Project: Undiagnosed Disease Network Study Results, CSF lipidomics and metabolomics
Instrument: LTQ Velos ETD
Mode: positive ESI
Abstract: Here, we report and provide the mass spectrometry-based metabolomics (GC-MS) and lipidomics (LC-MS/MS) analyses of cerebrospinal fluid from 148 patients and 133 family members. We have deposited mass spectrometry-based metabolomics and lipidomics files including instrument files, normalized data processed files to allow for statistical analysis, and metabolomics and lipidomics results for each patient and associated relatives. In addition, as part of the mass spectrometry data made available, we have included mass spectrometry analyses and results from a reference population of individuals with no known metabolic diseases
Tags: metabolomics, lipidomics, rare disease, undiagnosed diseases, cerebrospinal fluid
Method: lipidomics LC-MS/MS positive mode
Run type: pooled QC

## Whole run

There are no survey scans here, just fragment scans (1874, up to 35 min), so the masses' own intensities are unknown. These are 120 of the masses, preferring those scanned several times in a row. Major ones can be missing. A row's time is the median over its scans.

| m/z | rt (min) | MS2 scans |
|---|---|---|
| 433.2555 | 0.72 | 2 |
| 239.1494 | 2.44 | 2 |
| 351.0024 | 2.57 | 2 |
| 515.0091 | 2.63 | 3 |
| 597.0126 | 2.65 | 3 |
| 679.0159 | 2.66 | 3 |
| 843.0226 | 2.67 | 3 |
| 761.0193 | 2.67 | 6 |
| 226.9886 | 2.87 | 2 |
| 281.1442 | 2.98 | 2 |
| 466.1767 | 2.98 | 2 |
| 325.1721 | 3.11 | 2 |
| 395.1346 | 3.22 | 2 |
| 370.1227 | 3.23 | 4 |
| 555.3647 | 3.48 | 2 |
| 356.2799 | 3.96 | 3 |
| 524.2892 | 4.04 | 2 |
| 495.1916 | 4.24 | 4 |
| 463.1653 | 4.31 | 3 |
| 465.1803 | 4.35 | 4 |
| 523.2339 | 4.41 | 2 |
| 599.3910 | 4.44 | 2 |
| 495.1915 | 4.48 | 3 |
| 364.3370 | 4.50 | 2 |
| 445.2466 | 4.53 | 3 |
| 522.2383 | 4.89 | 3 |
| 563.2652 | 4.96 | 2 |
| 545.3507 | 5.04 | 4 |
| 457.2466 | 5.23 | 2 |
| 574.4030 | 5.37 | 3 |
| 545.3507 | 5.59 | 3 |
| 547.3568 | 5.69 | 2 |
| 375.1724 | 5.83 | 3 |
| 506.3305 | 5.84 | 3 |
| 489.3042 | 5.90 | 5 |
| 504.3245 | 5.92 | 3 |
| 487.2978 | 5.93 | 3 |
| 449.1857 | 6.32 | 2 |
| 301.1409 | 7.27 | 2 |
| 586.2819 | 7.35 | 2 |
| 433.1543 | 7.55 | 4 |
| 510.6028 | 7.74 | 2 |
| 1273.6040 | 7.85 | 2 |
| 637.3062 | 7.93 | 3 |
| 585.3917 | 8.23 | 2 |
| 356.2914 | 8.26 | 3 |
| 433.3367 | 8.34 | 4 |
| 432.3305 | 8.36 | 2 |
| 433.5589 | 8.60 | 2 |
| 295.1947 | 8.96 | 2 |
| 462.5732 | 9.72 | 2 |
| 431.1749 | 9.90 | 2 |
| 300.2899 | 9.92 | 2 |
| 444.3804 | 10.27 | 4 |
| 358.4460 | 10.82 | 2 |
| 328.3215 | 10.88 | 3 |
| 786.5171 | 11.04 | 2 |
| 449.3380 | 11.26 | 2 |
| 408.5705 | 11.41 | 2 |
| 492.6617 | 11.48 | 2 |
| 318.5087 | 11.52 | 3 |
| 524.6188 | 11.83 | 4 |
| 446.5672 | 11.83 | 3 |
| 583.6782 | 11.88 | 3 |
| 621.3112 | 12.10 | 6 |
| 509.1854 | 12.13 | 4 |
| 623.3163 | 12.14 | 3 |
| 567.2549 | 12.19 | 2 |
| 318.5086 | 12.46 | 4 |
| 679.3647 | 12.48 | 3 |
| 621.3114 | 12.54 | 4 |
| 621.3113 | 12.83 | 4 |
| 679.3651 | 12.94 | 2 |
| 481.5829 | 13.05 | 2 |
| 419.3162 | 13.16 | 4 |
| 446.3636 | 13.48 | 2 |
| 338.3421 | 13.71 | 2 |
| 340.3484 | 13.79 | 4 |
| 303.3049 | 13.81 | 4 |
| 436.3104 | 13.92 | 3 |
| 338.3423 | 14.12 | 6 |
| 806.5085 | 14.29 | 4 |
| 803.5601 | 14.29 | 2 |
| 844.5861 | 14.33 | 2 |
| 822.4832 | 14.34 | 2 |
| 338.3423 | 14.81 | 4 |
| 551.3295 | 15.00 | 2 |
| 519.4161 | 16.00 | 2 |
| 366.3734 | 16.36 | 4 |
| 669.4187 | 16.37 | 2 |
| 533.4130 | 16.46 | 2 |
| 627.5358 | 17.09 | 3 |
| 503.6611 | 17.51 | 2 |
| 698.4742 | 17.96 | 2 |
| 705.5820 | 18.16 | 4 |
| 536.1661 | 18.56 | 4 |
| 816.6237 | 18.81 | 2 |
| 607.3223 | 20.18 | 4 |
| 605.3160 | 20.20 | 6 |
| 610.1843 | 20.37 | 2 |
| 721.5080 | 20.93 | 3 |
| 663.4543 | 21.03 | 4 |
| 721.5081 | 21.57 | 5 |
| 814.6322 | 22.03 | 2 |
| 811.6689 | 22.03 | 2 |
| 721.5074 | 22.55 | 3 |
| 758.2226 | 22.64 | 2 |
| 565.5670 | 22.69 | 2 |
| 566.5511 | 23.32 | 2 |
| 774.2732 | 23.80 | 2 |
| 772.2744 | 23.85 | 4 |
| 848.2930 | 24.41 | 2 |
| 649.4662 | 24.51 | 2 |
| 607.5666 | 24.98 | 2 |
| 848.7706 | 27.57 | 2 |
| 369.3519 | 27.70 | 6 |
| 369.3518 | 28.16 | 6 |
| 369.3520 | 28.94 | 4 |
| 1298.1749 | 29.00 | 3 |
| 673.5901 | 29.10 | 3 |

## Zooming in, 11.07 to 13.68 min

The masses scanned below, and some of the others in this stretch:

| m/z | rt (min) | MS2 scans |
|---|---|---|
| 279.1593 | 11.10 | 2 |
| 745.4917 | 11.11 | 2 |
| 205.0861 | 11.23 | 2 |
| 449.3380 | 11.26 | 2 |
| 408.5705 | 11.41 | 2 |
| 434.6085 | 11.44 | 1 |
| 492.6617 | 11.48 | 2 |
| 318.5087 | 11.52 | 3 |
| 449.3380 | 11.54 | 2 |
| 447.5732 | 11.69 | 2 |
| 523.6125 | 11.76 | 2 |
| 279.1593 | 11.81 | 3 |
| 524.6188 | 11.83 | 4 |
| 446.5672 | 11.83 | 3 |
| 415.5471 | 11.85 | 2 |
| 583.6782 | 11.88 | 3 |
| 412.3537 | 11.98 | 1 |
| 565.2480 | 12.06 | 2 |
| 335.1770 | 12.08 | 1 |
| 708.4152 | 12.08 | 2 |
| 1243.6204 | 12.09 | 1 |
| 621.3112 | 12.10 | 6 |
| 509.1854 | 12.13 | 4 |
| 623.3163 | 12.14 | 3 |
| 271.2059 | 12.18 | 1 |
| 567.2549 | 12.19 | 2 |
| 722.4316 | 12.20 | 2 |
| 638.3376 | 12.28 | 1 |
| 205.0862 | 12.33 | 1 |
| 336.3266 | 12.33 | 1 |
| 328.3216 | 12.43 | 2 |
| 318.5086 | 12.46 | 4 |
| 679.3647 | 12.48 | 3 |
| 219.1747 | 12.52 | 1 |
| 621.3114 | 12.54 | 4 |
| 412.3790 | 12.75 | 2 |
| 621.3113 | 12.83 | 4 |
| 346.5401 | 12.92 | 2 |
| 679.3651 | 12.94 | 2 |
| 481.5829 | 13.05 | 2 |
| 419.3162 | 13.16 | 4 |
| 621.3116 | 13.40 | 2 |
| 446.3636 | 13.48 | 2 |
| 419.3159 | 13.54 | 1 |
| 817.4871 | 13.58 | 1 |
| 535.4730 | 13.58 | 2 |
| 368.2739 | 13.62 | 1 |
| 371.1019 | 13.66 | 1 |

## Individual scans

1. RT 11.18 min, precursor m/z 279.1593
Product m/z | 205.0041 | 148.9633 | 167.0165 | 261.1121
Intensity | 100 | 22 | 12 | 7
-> Best ion formula, uncertain: C16H23O4+. Some main peaks are unassigned, so the spectrum may be mixed.

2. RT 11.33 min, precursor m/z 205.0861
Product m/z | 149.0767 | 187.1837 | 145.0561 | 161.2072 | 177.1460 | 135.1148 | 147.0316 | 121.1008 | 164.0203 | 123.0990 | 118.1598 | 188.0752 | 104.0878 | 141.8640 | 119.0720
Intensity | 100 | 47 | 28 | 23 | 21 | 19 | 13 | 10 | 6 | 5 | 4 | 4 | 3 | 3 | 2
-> Best ion formula, uncertain: C12H13O3+. This scan alone may not settle the call. Some main peaks are unassigned, so the spectrum may be mixed.

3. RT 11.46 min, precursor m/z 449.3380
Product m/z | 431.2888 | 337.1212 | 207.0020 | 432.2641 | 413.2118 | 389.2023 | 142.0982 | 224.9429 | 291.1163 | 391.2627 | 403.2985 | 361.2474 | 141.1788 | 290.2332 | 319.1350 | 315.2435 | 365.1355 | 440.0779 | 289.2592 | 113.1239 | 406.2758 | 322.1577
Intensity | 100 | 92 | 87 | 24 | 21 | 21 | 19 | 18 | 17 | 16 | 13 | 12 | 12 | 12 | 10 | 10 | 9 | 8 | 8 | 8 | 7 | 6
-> Best ion formula, uncertain: C26H45N2O4+. This scan alone may not settle the call. Some main peaks are unassigned, so the spectrum may be mixed.

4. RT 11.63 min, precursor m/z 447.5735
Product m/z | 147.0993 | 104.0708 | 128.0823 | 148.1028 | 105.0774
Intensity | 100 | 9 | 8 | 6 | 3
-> Low-mass fragments fit 128.0823 C5H10N3O+, 104.0708 C4H10NO2+.

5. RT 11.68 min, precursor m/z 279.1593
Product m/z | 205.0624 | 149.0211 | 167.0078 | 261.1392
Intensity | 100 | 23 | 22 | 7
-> Ion formula C16H23O4+; adduct and structure open. This scan alone may not settle the call. Some main peaks are unassigned, so the spectrum may be mixed.

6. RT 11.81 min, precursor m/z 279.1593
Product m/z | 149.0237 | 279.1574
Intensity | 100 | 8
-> Likely formula C16H22O4 ([M+H]+, ion C16H23O4+).
Assigned peaks: m/z 149.0237 C8H5O3+; m/z 279.1574 C16H23O4+ precursor
Structure candidates for C16H22O4 [M+H]+, most likely first: Octyl hydrogen phthalate, CCCCCCCCOC(=O)c1ccccc1C(=O)O: 0.21; Dibutyl phthalate, CCCCOC(=O)c1ccccc1C(=O)OCCCC: 0.07; Diisobutyl phthalate, CC(C)COC(=O)c1ccccc1C(=O)OCC(C)C: 0.05; not listed: 0.67

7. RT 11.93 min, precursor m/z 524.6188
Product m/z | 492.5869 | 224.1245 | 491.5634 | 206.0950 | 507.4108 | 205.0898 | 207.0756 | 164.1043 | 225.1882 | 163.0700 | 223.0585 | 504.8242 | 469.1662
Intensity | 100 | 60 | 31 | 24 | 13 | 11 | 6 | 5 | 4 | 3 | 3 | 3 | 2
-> Likely inorganic or metal-containing ion. This scan alone may not settle the call.

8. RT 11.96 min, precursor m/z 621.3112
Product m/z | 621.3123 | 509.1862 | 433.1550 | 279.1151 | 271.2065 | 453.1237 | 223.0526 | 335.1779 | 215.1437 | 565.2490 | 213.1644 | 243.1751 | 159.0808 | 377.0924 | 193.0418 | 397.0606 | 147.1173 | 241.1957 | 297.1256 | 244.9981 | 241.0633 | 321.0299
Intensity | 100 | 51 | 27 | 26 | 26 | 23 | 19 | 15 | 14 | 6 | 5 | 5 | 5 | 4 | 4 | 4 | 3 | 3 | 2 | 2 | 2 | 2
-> Likely formula C33H50O7P2 ([M+H]+, ion C33H51O7P2+). Likely class: Benzene and substituted derivatives.
Assigned peaks: m/z 147.1173 C11H15+; m/z 159.0808 C11H11O+; m/z 213.1644 C16H21+; m/z 215.1437 C15H19O+; m/z 223.0526 C11H12O3P+; m/z 241.0633 C11H14O4P+; m/z 241.1957 C18H25+; m/z 243.1751 C17H23O+; m/z 244.9981 C5H11O7P2+; m/z 271.2065 C19H27O+; m/z 279.1151 C15H20O3P+; m/z 297.1256 C15H22O4P+; m/z 335.1779 C19H28O3P+; m/z 377.0924 C15H23O7P2+; m/z 397.0606 C17H19O7P2+; m/z 433.1550 C19H31O7P2+; m/z 453.1237 C21H27O7P2+; m/z 509.1862 C25H35O7P2+; m/z 565.2490 C29H43O7P2+; m/z 621.3123 C33H51O7P2+ precursor

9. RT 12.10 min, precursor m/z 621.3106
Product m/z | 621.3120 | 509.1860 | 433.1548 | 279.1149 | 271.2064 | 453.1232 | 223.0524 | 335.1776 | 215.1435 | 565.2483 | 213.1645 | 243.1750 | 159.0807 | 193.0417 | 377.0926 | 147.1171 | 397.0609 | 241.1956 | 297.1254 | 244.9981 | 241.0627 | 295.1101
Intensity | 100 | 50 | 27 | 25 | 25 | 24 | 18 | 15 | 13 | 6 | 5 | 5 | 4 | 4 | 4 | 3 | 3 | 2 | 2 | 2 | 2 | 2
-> Likely formula C33H50O7P2 ([M+H]+, ion C33H51O7P2+).
Assigned peaks: m/z 147.1171 C11H15+; m/z 159.0807 C11H11O+; m/z 213.1645 C16H21+; m/z 215.1435 C15H19O+; m/z 223.0524 C11H12O3P+; m/z 241.1956 C18H25+; m/z 243.1750 C17H23O+; m/z 244.9981 C5H11O7P2+; m/z 271.2064 C19H27O+; m/z 279.1149 C15H20O3P+; m/z 297.1254 C15H22O4P+; m/z 335.1776 C19H28O3P+; m/z 377.0926 C15H23O7P2+; m/z 397.0609 C17H19O7P2+; m/z 433.1548 C19H31O7P2+; m/z 453.1232 C21H27O7P2+; m/z 509.1860 C25H35O7P2+; m/z 565.2483 C29H43O7P2+; m/z 621.3120 C33H51O7P2+ precursor

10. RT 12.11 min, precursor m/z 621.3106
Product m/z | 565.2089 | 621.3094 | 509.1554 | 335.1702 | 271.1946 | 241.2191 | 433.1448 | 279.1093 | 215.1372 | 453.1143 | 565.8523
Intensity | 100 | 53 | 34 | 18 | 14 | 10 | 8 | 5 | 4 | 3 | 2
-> Ion formula C33H51O7P2+; adduct and structure open. This scan alone may not settle the call. Some main peaks are unassigned, so the spectrum may be mixed.

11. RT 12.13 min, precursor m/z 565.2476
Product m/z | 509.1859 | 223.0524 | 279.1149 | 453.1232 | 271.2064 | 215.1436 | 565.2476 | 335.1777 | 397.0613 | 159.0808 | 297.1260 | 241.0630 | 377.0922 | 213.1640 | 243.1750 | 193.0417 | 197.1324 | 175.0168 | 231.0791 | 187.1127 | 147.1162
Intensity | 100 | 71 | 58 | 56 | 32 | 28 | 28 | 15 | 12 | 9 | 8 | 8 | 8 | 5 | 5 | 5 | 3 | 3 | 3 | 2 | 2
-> Best ion formula, uncertain: C29H43O7P2+.
Assigned peaks: m/z 159.0808 C11H11O+; m/z 213.1640 C16H21+; m/z 215.1436 C15H19O+; m/z 223.0524 C11H12O3P+; m/z 241.0630 C11H14O4P+; m/z 243.1750 C17H23O+; m/z 271.2064 C19H27O+; m/z 279.1149 C15H20O3P+; m/z 297.1260 C15H22O4P+; m/z 335.1777 C19H28O3P+; m/z 377.0922 C15H23O7P2+; m/z 397.0613 C17H19O7P2+; m/z 453.1232 C21H27O7P2+; m/z 509.1859 C25H35O7P2+; m/z 565.2476 C29H43O7P2+ precursor

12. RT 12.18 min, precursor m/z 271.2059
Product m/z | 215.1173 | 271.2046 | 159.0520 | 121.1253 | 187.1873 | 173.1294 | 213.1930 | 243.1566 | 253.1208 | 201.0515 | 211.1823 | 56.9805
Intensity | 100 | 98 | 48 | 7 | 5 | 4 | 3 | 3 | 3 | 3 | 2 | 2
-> Ion formula C19H27O+; adduct and structure open. This scan alone may not settle the call. Some main peaks are unassigned, so the spectrum may be mixed.

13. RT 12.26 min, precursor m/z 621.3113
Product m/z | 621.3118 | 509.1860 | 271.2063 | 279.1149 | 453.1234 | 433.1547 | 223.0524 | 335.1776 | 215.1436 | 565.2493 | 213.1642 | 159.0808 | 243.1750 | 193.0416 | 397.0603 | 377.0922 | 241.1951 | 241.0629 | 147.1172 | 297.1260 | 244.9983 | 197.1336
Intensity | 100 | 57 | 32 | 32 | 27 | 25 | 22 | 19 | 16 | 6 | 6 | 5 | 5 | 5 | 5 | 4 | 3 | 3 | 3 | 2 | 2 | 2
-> Likely formula C33H50O7P2 ([M+H]+, ion C33H51O7P2+). Likely class: Benzene and substituted derivatives.
Assigned peaks: m/z 147.1172 C11H15+; m/z 159.0808 C11H11O+; m/z 213.1642 C16H21+; m/z 215.1436 C15H19O+; m/z 223.0524 C11H12O3P+; m/z 241.0629 C11H14O4P+; m/z 241.1951 C18H25+; m/z 243.1750 C17H23O+; m/z 271.2063 C19H27O+; m/z 279.1149 C15H20O3P+; m/z 297.1260 C15H22O4P+; m/z 335.1776 C19H28O3P+; m/z 377.0922 C15H23O7P2+; m/z 397.0603 C17H19O7P2+; m/z 433.1547 C19H31O7P2+; m/z 453.1234 C21H27O7P2+; m/z 509.1860 C25H35O7P2+; m/z 565.2493 C29H43O7P2+; m/z 621.3118 C33H51O7P2+ precursor

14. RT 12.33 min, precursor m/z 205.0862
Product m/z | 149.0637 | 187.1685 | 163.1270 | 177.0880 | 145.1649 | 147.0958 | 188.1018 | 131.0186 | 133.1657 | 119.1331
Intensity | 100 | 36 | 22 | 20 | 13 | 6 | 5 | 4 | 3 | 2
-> Best ion formula, uncertain: C12H13O3+. This scan alone may not settle the call. Some main peaks are unassigned, so the spectrum may be mixed.

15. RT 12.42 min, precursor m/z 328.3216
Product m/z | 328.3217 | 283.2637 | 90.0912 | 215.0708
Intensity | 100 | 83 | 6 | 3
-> Ion formula C20H42NO2+; adduct and structure open.
Assigned peaks: m/z 90.0912 C4H12NO+; m/z 283.2637 C18H35O2+; m/z 328.3217 C20H42NO2+ precursor

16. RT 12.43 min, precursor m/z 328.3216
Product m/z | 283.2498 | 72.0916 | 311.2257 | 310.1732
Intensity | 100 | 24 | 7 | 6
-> Best ion formula, uncertain: C20H42NO2+.

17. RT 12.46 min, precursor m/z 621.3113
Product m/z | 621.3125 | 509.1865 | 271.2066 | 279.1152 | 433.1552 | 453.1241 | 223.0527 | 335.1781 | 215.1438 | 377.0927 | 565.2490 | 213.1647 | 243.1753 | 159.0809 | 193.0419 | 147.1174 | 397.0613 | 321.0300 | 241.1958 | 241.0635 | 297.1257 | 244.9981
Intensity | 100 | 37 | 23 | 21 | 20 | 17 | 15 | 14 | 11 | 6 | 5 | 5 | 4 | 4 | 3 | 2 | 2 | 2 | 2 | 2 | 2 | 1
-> Likely formula C33H50O7P2 ([M+H]+, ion C33H51O7P2+).
Assigned peaks: m/z 147.1174 C11H15+; m/z 159.0809 C11H11O+; m/z 213.1647 C16H21+; m/z 215.1438 C15H19O+; m/z 223.0527 C11H12O3P+; m/z 241.0635 C11H14O4P+; m/z 241.1958 C18H25+; m/z 243.1753 C17H23O+; m/z 271.2066 C19H27O+; m/z 279.1152 C15H20O3P+; m/z 297.1257 C15H22O4P+; m/z 321.0300 C11H15O7P2+; m/z 335.1781 C19H28O3P+; m/z 377.0927 C15H23O7P2+; m/z 397.0613 C17H19O7P2+; m/z 433.1552 C19H31O7P2+; m/z 453.1241 C21H27O7P2+; m/z 509.1865 C25H35O7P2+; m/z 565.2490 C29H43O7P2+; m/z 621.3125 C33H51O7P2+ precursor

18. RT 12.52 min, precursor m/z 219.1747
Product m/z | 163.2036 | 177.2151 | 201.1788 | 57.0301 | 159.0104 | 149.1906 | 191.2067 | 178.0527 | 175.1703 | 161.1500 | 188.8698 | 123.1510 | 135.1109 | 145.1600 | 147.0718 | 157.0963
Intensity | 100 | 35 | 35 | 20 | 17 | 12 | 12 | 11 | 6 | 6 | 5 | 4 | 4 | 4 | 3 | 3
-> Best ion formula, uncertain: C15H23O+. This scan alone may not settle the call. Some main peaks are unassigned, so the spectrum may be mixed.

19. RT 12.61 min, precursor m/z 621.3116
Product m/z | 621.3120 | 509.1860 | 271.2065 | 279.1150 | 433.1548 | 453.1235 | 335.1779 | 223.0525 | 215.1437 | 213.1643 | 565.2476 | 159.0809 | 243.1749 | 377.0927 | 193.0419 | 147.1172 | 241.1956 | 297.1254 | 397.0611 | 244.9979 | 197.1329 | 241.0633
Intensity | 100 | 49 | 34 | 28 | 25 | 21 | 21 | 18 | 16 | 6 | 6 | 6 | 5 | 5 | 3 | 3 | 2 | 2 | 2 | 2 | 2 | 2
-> Likely formula C33H50O7P2 ([M+H]+, ion C33H51O7P2+).
Assigned peaks: m/z 147.1172 C11H15+; m/z 159.0809 C11H11O+; m/z 197.1329 C15H17+; m/z 213.1643 C16H21+; m/z 215.1437 C15H19O+; m/z 223.0525 C11H12O3P+; m/z 241.1956 C18H25+; m/z 243.1749 C17H23O+; m/z 244.9979 C5H11O7P2+; m/z 271.2065 C19H27O+; m/z 279.1150 C15H20O3P+; m/z 297.1254 C15H22O4P+; m/z 335.1779 C19H28O3P+; m/z 377.0927 C15H23O7P2+; m/z 397.0611 C17H19O7P2+; m/z 433.1548 C19H31O7P2+; m/z 453.1235 C21H27O7P2+; m/z 509.1860 C25H35O7P2+; m/z 565.2476 C29H43O7P2+; m/z 621.3120 C33H51O7P2+ precursor

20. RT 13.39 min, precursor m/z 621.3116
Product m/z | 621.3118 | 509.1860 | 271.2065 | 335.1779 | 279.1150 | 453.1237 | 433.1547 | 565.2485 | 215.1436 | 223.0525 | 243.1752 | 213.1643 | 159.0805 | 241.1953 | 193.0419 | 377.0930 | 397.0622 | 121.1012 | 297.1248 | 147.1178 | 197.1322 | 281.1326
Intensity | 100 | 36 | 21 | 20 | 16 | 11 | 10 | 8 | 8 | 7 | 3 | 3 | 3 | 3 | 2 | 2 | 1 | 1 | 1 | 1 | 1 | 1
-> Likely formula C33H50O7P2 ([M+H]+, ion C33H51O7P2+).
Assigned peaks: m/z 159.0805 C11H11O+; m/z 213.1643 C16H21+; m/z 215.1436 C15H19O+; m/z 223.0525 C11H12O3P+; m/z 241.1953 C18H25+; m/z 243.1752 C17H23O+; m/z 271.2065 C19H27O+; m/z 279.1150 C15H20O3P+; m/z 335.1779 C19H28O3P+; m/z 377.0930 C15H23O7P2+; m/z 433.1547 C19H31O7P2+; m/z 453.1237 C21H27O7P2+; m/z 509.1860 C25H35O7P2+; m/z 565.2485 C29H43O7P2+; m/z 621.3118 C33H51O7P2+ precursor

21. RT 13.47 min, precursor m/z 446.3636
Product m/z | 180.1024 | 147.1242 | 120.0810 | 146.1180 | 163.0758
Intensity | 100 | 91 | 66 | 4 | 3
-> Likely formula C28H47NO3 ([M+H]+, ion C28H48NO3+).
Assigned peaks: m/z 120.0810 C8H10N+; m/z 146.1180 C7H16NO2+; m/z 180.1024 C10H14NO2+
Structure candidates for C28H47NO3 [M+H]+, most likely first: methyl (2S)-2-(octadecanoylamino)-3-phenylpropanoate, CCCCCCCCCCCCCCCCCC(=O)NC(Cc1ccccc1)C(=O)OC (in silico): 0.11; 2-(nonadecanoylamino)-3-phenylpropanoic acid, CCCCCCCCCCCCCCCCCCC(=O)NC(Cc1ccccc1)C(=O)O (in silico): 0.04; not listed: 0.85

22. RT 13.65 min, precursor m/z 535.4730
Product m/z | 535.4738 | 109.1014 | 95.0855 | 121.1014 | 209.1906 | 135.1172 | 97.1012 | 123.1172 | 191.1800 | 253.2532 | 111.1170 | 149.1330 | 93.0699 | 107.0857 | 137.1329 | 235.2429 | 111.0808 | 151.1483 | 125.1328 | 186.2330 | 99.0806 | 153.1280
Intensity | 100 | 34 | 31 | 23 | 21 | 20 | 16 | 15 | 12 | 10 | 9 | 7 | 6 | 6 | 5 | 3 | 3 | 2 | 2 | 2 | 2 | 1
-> Ion formula C34H63O4+; adduct and structure open.
Assigned peaks: m/z 93.0699 C7H9+; m/z 95.0855 C7H11+; m/z 97.1012 C7H13+; m/z 99.0806 C6H11O+; m/z 107.0857 C8H11+; m/z 109.1014 C8H13+; m/z 111.0808 C7H11O+; m/z 111.1170 C8H15+; m/z 121.1014 C9H13+; m/z 123.1172 C9H15+; m/z 125.1328 C9H17+; m/z 135.1172 C10H15+; m/z 137.1329 C10H17+; m/z 149.1330 C11H17+; m/z 151.1483 C11H19+; m/z 153.1280 C10H17O+; m/z 191.1800 C14H23+; m/z 209.1906 C14H25O+; m/z 235.2429 C17H31+; m/z 253.2532 C17H33O+; m/z 535.4738 C34H63O4+ precursor

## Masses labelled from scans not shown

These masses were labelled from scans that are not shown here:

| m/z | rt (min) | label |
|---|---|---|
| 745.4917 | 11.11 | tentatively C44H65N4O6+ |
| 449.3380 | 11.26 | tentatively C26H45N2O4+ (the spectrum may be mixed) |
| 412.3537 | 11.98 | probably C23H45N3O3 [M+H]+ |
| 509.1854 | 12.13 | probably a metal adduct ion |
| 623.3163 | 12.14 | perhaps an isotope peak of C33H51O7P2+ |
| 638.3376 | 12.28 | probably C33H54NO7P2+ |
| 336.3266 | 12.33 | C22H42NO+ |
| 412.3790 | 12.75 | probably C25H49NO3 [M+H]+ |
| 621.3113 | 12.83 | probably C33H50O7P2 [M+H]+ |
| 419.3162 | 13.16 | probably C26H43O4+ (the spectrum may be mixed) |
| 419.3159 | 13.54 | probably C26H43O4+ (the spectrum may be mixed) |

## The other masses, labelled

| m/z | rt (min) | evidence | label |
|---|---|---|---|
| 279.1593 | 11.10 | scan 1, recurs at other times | tentatively C16H23O4+ (the spectrum may be mixed) (perhaps background, or a peak's tail) |
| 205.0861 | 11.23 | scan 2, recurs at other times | tentatively C12H13O3+ (the spectrum may be mixed) (perhaps background, or a peak's tail) |
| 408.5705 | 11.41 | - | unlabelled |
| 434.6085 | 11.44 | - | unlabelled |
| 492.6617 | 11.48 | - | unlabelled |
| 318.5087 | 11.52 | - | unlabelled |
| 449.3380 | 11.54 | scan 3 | tentatively C26H45N2O4+ (the spectrum may be mixed) |
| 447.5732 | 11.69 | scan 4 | unlabelled |
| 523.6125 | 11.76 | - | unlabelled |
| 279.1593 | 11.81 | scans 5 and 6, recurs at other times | probably C16H22O4 [M+H]+ (perhaps background, or a peak's tail) |
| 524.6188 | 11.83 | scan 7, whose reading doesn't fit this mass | unlabelled |
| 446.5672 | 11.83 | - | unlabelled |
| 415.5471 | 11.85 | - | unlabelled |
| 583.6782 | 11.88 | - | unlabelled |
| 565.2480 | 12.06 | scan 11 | tentatively C29H43O7P2+ |
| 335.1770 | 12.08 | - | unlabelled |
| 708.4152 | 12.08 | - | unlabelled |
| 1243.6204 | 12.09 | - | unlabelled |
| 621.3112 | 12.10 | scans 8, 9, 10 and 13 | probably C33H50O7P2 [M+H]+ |
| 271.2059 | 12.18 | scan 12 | probably C19H27O+ (the spectrum may be mixed) |
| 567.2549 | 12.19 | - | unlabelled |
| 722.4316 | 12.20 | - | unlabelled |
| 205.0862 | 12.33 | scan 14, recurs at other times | tentatively C12H13O3+ (the spectrum may be mixed) (perhaps background, or a peak's tail) |
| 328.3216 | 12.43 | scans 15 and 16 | C20H42NO2+ |
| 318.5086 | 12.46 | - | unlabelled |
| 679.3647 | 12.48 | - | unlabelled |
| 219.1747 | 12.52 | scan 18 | tentatively C15H23O+ (the spectrum may be mixed) |
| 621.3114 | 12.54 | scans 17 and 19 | probably C33H50O7P2 [M+H]+ |
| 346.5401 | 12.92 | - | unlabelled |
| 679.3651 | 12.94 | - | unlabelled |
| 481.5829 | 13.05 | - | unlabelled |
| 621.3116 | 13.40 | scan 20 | probably C33H50O7P2 [M+H]+ |
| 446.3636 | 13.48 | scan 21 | probably C28H47NO3 [M+H]+ |
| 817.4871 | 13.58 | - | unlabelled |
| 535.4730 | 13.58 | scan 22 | C34H63O4+ |
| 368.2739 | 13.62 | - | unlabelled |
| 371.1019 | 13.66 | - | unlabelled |